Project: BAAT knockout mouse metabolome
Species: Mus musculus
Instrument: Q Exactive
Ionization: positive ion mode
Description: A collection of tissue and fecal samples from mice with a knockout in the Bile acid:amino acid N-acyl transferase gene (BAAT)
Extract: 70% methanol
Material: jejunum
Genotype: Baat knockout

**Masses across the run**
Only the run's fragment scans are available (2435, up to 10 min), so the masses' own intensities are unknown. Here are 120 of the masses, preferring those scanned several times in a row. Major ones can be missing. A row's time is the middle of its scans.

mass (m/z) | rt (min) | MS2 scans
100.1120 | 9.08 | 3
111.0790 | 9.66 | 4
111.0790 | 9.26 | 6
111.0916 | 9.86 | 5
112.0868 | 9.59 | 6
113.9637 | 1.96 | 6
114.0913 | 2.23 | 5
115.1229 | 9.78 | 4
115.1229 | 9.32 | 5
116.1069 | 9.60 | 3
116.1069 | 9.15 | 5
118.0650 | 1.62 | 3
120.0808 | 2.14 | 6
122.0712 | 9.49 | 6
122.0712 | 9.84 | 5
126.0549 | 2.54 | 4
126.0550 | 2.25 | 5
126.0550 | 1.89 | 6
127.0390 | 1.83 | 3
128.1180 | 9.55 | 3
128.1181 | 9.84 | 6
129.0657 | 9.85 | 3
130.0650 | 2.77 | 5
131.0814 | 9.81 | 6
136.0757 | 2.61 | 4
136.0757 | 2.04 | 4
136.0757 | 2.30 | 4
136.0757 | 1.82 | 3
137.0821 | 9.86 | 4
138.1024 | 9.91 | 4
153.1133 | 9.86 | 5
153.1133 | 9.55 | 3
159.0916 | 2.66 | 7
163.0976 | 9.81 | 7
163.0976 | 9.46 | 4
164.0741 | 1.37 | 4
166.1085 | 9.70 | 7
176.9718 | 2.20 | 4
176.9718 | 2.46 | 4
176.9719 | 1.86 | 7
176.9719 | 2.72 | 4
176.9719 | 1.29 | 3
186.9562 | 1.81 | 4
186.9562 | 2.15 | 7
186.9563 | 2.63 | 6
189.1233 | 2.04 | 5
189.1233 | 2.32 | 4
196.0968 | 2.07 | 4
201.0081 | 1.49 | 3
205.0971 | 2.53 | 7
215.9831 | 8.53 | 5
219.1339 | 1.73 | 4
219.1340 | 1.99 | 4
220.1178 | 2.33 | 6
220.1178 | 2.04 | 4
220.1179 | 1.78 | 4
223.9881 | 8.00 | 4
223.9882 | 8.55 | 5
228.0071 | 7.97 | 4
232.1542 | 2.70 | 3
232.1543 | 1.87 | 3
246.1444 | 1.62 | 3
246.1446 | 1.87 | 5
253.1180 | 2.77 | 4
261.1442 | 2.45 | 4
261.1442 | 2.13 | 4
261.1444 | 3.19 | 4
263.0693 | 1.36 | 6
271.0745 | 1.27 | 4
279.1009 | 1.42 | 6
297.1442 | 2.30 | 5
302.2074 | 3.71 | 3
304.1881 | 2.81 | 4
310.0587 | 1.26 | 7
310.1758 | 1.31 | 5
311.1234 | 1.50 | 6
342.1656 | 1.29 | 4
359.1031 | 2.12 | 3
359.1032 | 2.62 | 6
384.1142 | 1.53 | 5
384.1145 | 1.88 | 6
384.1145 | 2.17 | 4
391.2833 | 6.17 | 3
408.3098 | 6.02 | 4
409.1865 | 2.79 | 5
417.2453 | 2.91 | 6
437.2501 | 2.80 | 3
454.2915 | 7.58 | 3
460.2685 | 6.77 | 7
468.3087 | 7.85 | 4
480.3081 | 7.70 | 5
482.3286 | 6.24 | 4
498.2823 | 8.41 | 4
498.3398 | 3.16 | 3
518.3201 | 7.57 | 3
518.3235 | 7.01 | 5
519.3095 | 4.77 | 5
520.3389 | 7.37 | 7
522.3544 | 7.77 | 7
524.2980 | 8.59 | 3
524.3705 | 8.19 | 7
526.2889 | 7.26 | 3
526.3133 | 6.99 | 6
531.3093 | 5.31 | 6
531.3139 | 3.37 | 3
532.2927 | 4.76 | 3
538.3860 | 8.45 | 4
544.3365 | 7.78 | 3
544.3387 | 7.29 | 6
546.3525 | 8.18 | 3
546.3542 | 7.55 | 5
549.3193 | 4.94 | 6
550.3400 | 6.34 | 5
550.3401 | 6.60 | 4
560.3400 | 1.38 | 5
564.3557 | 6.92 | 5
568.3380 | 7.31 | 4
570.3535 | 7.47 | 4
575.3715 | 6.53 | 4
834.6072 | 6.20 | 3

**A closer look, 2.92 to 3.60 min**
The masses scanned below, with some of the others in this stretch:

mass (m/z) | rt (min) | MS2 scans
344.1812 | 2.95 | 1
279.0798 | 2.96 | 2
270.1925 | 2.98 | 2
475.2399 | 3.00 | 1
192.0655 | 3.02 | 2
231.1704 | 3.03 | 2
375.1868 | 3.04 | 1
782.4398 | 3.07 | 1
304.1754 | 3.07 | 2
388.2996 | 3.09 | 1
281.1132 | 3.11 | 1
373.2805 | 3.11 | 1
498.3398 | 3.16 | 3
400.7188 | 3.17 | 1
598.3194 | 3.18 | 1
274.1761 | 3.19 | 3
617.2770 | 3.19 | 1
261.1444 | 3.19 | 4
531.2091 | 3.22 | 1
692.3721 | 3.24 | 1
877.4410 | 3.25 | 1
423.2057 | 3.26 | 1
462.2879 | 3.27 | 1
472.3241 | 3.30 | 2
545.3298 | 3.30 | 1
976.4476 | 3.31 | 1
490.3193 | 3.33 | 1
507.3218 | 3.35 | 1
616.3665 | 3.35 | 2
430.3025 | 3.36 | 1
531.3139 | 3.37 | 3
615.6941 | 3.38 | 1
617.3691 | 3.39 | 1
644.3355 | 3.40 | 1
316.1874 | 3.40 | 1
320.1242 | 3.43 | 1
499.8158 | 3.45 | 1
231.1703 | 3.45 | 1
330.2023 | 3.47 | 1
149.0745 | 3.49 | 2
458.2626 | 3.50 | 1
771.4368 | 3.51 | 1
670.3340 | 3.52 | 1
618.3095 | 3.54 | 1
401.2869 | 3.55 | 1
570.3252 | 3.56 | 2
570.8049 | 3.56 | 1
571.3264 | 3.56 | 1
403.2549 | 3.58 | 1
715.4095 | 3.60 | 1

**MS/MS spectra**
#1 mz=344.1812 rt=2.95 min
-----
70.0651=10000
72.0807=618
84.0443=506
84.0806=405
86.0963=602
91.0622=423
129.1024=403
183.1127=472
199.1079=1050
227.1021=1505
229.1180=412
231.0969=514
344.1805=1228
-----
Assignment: Likely Pro-Glu-Val, CC(C)C(NC(=O)C(CCC(=O)O)NC(=O)C1CCCN1)C(=O)O or a close isomer (C15H25N3O6, [M+H]+).
Peaks:
344.1805 C15H26N3O6+ (precursor)
231.0969 C9H15N2O5+
229.1180 C10H17N2O4+
227.1021 C10H15N2O4+
199.1079 C9H15N2O3+
183.1127 C9H15N2O2+
129.1024 C6H13N2O+
86.0963 C5H12N+
84.0806 C5H10N+
84.0443 C4H6NO+
72.0807 C4H10N+
70.0651 C4H8N+

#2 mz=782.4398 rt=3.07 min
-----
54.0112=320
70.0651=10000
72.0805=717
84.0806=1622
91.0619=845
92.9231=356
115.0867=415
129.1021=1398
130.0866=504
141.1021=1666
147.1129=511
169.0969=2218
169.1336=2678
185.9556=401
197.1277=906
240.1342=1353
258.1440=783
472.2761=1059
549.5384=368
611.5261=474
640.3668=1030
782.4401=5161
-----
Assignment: Low-mass fragments fit 169.1336 C9H17N2O+, 169.0969 C8H13N2O2+, 147.1129 C6H15N2O2+, 141.1021 C7H13N2O+, 130.0866 C6H12NO2+, 129.1021 C6H13N2O+, 84.0806 C5H10N+, 72.0805 C4H10N+, 70.0651 C4H8N+.

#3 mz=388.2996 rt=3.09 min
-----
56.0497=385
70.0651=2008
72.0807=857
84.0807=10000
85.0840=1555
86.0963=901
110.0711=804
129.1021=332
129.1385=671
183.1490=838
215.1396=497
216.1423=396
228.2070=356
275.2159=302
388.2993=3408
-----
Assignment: Ion C19H39N4O4+, likely [M+H]+ of C19H38N4O4; structure open. The selected precursor is its M+1 isotope peak.

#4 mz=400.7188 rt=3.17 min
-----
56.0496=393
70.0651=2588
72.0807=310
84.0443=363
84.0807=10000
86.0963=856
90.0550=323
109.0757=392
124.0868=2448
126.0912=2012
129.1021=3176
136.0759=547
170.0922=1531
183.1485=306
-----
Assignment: Low-mass fragments fit 170.0922 C7H12N3O2+, 136.0759 C8H10NO+, 129.1021 C6H13N2O+, 126.0912 C7H12NO+, 124.0868 C6H10N3+, 86.0963 C5H12N+, 84.0807 C5H10N+, 70.0651 C4H8N+.

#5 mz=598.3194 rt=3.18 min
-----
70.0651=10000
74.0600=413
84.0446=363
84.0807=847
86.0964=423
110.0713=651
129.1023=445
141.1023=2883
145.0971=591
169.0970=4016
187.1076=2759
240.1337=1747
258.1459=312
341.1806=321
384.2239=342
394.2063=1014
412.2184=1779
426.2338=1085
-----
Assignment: Ion C26H44N7O9+, likely [M+H]+ of C26H43N7O9; structure open. Class: Polypeptides.
Peaks:
426.2338 C19H32N5O6+
412.2184 C18H30N5O6+
240.1337 C11H18N3O3+
187.1076 C8H15N2O3+
169.0970 C8H13N2O2+
145.0971 C6H13N2O2+
141.1023 C7H13N2O+
129.1023 C6H13N2O+
110.0713 C5H8N3+
86.0964 C5H12N+
84.0807 C5H10N+
74.0600 C3H8NO+
70.0651 C4H8N+

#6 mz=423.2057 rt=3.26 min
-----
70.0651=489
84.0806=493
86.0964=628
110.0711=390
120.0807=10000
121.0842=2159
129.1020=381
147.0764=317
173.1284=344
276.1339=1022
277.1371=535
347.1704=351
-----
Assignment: Ion formula probably C20H31N4O4S+.
Peaks:
277.1371 C15H21N2OS+
276.1339 C14H18N3O3+
120.0807 C8H10N+
86.0964 C5H12N+
84.0806 C5H10N+
70.0651 C4H8N+

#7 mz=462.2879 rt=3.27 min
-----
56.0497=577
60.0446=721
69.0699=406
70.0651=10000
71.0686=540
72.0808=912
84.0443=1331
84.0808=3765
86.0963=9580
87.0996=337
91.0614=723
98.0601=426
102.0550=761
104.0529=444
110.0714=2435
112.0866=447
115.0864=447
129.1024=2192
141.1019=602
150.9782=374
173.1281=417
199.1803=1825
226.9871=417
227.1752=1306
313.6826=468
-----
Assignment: Low-mass fragments fit 141.1019 C7H13N2O+, 129.1024 C6H13N2O+, 102.0550 C4H8NO2+, 86.0963 C5H12N+, 84.0808 C5H10N+, 84.0443 C4H6NO+, 72.0808 C4H10N+, 70.0651 C4H8N+, 60.0446 C2H6NO+, 56.0497 C3H6N+.

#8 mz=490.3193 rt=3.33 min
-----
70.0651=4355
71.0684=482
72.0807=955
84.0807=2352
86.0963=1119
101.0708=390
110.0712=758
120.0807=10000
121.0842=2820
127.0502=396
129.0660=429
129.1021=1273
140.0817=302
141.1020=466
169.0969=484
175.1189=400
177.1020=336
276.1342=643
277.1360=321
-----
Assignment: Low-mass fragments fit 129.1021 C6H13N2O+, 120.0807 C8H10N+, 110.0712 C5H8N3+, 86.0963 C5H12N+, 84.0807 C5H10N+, 72.0807 C4H10N+, 70.0651 C4H8N+.

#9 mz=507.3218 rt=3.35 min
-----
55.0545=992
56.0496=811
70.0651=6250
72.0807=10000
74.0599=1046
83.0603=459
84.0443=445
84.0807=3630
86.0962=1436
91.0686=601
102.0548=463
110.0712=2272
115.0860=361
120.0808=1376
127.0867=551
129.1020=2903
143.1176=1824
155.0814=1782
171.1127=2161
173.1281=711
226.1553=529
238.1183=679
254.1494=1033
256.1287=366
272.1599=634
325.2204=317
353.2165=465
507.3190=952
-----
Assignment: Low-mass fragments fit 171.1127 C8H15N2O2+, 155.0814 C7H11N2O2+, 143.1176 C7H15N2O+, 129.1020 C6H13N2O+, 127.0867 C6H11N2O+, 120.0808 C8H10N+, 110.0712 C5H8N3+, 86.0962 C5H12N+, 84.0807 C5H10N+, 74.0599 C3H8NO+, 72.0807 C4H10N+, 70.0651 C4H8N+, 56.0496 C3H6N+, 55.0545 C4H7+.

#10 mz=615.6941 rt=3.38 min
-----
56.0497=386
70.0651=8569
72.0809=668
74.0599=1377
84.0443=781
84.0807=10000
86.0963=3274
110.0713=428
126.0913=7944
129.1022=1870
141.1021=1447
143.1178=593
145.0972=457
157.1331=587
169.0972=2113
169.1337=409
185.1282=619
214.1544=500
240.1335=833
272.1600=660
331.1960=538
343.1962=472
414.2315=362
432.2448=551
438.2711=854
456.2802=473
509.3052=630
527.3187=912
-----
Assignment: Low-mass fragments fit 169.0972 C8H13N2O2+, 157.1331 C8H17N2O+, 143.1178 C7H15N2O+, 141.1021 C7H13N2O+, 129.1022 C6H13N2O+, 126.0913 C7H12NO+, 86.0963 C5H12N+, 84.0807 C5H10N+, 84.0443 C4H6NO+, 74.0599 C3H8NO+, 72.0809 C4H10N+, 70.0651 C4H8N+.

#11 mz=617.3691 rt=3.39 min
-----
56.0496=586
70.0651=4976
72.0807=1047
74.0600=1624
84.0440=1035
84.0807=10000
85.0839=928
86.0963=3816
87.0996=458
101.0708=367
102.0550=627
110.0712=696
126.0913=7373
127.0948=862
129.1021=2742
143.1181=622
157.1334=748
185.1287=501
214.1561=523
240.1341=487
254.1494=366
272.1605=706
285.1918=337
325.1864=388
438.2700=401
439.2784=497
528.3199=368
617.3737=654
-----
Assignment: Ion C27H50N7O9+, likely [M+H]+ of C27H49N7O9; structure open. The selected precursor is its M+1 isotope peak.

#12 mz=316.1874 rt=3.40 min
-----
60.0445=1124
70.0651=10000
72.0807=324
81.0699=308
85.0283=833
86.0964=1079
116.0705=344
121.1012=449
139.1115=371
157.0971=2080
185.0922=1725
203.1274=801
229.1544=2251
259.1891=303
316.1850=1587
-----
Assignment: [M+H]+ of C14H25N3O5; a weak lead is Ser-Pro-Ile, CCC(C)C(NC(=O)C1CCCN1C(=O)C(N)CO)C(=O)O or something close to it.
Possible structures for C14H25N3O5 [M+H]+ (probability):
Ser-Pro-Ile, CCC(C)C(NC(=O)C1CCCN1C(=O)C(N)CO)C(=O)O (12%)
Ser-Pro-Leu, CC(C)CC(NC(=O)C1CCCN1C(=O)C(N)CO)C(=O)O (5%)
not listed (83%)
Peaks:
316.1850 C14H26N3O5+ (precursor)
229.1544 C11H21N2O3+ (C3H5NO2 lost)
203.1274 C10H19O4+
185.0922 C8H13N2O3+
157.0971 C7H13N2O2+
121.1012 C9H13+
86.0964 C5H12N+
85.0283 C4H5O2+
70.0651 C4H8N+
60.0445 C2H6NO+

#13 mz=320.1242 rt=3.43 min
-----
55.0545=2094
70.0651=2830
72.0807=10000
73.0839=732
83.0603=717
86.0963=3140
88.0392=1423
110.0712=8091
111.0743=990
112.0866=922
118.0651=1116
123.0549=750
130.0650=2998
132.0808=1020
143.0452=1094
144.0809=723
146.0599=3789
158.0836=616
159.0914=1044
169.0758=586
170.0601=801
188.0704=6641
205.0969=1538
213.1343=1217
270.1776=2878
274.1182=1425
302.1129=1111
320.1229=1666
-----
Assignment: [M+H]+ of C15H17N3O5; a weak lead is aspartyltryptophan, NC(CC(=O)O)C(=O)NC(Cc1c[nH]c2ccccc12)C(=O)O or something close to it. Class: Carboxylic acids and derivatives.
Peaks:
320.1229 C15H18N3O5+ (precursor)
302.1129 C15H16N3O4+ (H2O lost)
274.1182 C14H16N3O3+ (CH2O2 lost)
205.0969 C11H13N2O2+
188.0704 C11H10NO2+
170.0601 C11H8NO+
169.0758 C11H9N2+
159.0914 C10H11N2+
146.0599 C9H8NO+
144.0809 C10H10N+
143.0452 C5H7N2O3+
132.0808 C9H10N+
130.0650 C9H8N+
123.0549 C6H7N2O+
118.0651 C8H8N+
112.0866 C5H10N3+
110.0712 C5H8N3+
88.0392 C3H6NO2+
86.0963 C5H12N+
83.0603 C4H7N2+
72.0807 C4H10N+
70.0651 C4H8N+
55.0545 C4H7+

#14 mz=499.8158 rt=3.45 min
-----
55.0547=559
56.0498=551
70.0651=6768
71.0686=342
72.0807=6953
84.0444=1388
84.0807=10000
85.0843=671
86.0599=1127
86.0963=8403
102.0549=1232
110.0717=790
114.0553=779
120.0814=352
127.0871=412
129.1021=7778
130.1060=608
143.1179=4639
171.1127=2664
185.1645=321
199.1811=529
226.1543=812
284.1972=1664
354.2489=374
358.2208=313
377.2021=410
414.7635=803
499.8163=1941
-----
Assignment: Low-mass fragments fit 171.1127 C8H15N2O2+, 143.1179 C7H15N2O+, 129.1021 C6H13N2O+, 114.0553 C5H8NO2+, 102.0549 C4H8NO2+, 86.0963 C5H12N+, 86.0599 C4H8NO+, 84.0807 C5H10N+, 84.0444 C4H6NO+, 72.0807 C4H10N+, 70.0651 C4H8N+, 56.0498 C3H6N+, 55.0547 C4H7+.

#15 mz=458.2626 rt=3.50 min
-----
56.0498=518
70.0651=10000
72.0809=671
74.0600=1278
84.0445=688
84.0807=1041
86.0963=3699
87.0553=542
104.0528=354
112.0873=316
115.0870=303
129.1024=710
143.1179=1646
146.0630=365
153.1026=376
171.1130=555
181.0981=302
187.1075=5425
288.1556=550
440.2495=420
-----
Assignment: Low-mass fragments fit 171.1130 C8H15N2O2+, 143.1179 C7H15N2O+, 129.1024 C6H13N2O+, 87.0553 C3H7N2O+, 86.0963 C5H12N+, 84.0807 C5H10N+, 84.0445 C4H6NO+, 74.0600 C3H8NO+, 72.0809 C4H10N+, 70.0651 C4H8N+, 56.0498 C3H6N+. Formula candidates: C25H36N3O5+, score 0.13; C23H37N3NaO5+, score 0.08.

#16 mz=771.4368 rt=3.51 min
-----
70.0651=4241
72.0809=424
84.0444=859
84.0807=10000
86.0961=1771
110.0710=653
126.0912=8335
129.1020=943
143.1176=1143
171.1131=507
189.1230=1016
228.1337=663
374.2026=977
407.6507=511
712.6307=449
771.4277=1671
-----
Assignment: Low-mass fragments fit 143.1176 C7H15N2O+, 129.1020 C6H13N2O+, 126.0912 C7H12NO+, 110.0710 C5H8N3+, 86.0961 C5H12N+, 84.0807 C5H10N+, 84.0444 C4H6NO+, 70.0651 C4H8N+.

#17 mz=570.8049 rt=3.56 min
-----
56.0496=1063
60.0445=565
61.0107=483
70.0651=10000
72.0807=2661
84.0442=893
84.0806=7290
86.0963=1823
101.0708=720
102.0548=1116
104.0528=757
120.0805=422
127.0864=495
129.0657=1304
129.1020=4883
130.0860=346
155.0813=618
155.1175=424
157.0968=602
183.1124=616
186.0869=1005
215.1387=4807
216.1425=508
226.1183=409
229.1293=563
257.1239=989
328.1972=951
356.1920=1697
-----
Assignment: Low-mass fragments fit 157.0968 C7H13N2O2+, 155.0813 C7H11N2O2+, 129.1020 C6H13N2O+, 129.0657 C5H9N2O2+, 102.0548 C4H8NO2+, 101.0708 C4H9N2O+, 86.0963 C5H12N+, 84.0806 C5H10N+, 84.0442 C4H6NO+, 72.0807 C4H10N+, 70.0651 C4H8N+, 60.0445 C2H6NO+, 56.0496 C3H6N+.

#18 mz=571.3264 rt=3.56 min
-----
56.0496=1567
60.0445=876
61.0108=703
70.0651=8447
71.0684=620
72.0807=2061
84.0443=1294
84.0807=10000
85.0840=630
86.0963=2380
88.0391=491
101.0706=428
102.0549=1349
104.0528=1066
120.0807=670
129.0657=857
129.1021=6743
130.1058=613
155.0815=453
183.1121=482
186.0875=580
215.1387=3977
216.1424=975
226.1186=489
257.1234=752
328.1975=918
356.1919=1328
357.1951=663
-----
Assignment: Ion C25H44N7O8+, likely [M+H]+ of C25H43N7O8; structure open. The selected precursor is its M+1 isotope peak.

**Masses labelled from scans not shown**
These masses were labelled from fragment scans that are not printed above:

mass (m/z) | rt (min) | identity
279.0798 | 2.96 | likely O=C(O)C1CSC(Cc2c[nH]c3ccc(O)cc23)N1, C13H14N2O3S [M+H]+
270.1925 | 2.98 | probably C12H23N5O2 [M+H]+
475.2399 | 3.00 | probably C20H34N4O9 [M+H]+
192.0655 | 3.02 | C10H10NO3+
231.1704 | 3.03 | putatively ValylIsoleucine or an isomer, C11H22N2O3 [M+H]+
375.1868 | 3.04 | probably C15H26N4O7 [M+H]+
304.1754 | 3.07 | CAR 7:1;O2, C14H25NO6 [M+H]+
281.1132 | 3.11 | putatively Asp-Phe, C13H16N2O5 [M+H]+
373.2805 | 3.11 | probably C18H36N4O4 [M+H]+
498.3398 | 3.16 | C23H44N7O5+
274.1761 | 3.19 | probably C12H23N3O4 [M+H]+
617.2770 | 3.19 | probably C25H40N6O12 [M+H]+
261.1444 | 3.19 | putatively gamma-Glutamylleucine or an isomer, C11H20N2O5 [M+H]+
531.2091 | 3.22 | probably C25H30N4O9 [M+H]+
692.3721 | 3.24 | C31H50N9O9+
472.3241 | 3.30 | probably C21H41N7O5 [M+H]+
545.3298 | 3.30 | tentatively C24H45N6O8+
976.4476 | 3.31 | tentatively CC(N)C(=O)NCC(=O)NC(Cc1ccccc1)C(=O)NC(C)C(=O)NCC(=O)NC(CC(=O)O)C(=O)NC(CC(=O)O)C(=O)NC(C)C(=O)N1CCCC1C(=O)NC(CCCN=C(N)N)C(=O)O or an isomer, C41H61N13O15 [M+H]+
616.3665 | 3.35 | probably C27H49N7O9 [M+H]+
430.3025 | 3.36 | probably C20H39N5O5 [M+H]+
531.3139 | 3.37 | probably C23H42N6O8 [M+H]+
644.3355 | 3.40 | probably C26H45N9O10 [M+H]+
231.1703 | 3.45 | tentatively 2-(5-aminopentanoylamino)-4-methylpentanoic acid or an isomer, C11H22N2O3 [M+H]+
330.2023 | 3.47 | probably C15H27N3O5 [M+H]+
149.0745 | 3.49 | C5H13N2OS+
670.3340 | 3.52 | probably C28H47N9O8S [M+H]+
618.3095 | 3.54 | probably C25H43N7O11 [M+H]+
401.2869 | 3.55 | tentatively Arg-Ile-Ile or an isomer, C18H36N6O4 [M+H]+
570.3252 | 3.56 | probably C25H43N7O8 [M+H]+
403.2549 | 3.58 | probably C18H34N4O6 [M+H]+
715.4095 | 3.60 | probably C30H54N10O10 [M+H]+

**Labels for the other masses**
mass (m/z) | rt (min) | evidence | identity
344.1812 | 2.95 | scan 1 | likely Pro-Glu-Val or an isomer, C15H25N3O6 [M+H]+
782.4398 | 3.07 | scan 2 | no label
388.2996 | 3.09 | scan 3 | perhaps an isotope peak of C19H39N4O4+
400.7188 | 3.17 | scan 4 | no label
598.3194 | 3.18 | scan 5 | probably C26H43N7O9 [M+H]+
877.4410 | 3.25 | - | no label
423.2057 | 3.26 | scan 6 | tentatively C20H31N4O4S+
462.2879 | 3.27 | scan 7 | no label
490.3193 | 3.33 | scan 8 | no label
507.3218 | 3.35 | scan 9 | no label
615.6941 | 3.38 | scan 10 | no label
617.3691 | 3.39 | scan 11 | perhaps an isotope peak of C27H50N7O9+
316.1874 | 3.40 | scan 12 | tentatively Ser-Pro-Ile or an isomer, C14H25N3O5 [M+H]+
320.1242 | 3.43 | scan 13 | tentatively aspartyltryptophan or an isomer, C15H17N3O5 [M+H]+
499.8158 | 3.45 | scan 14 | no label
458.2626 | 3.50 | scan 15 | no label
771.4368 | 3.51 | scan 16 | no label
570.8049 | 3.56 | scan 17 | no label
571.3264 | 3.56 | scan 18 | perhaps an isotope peak of C25H44N7O8+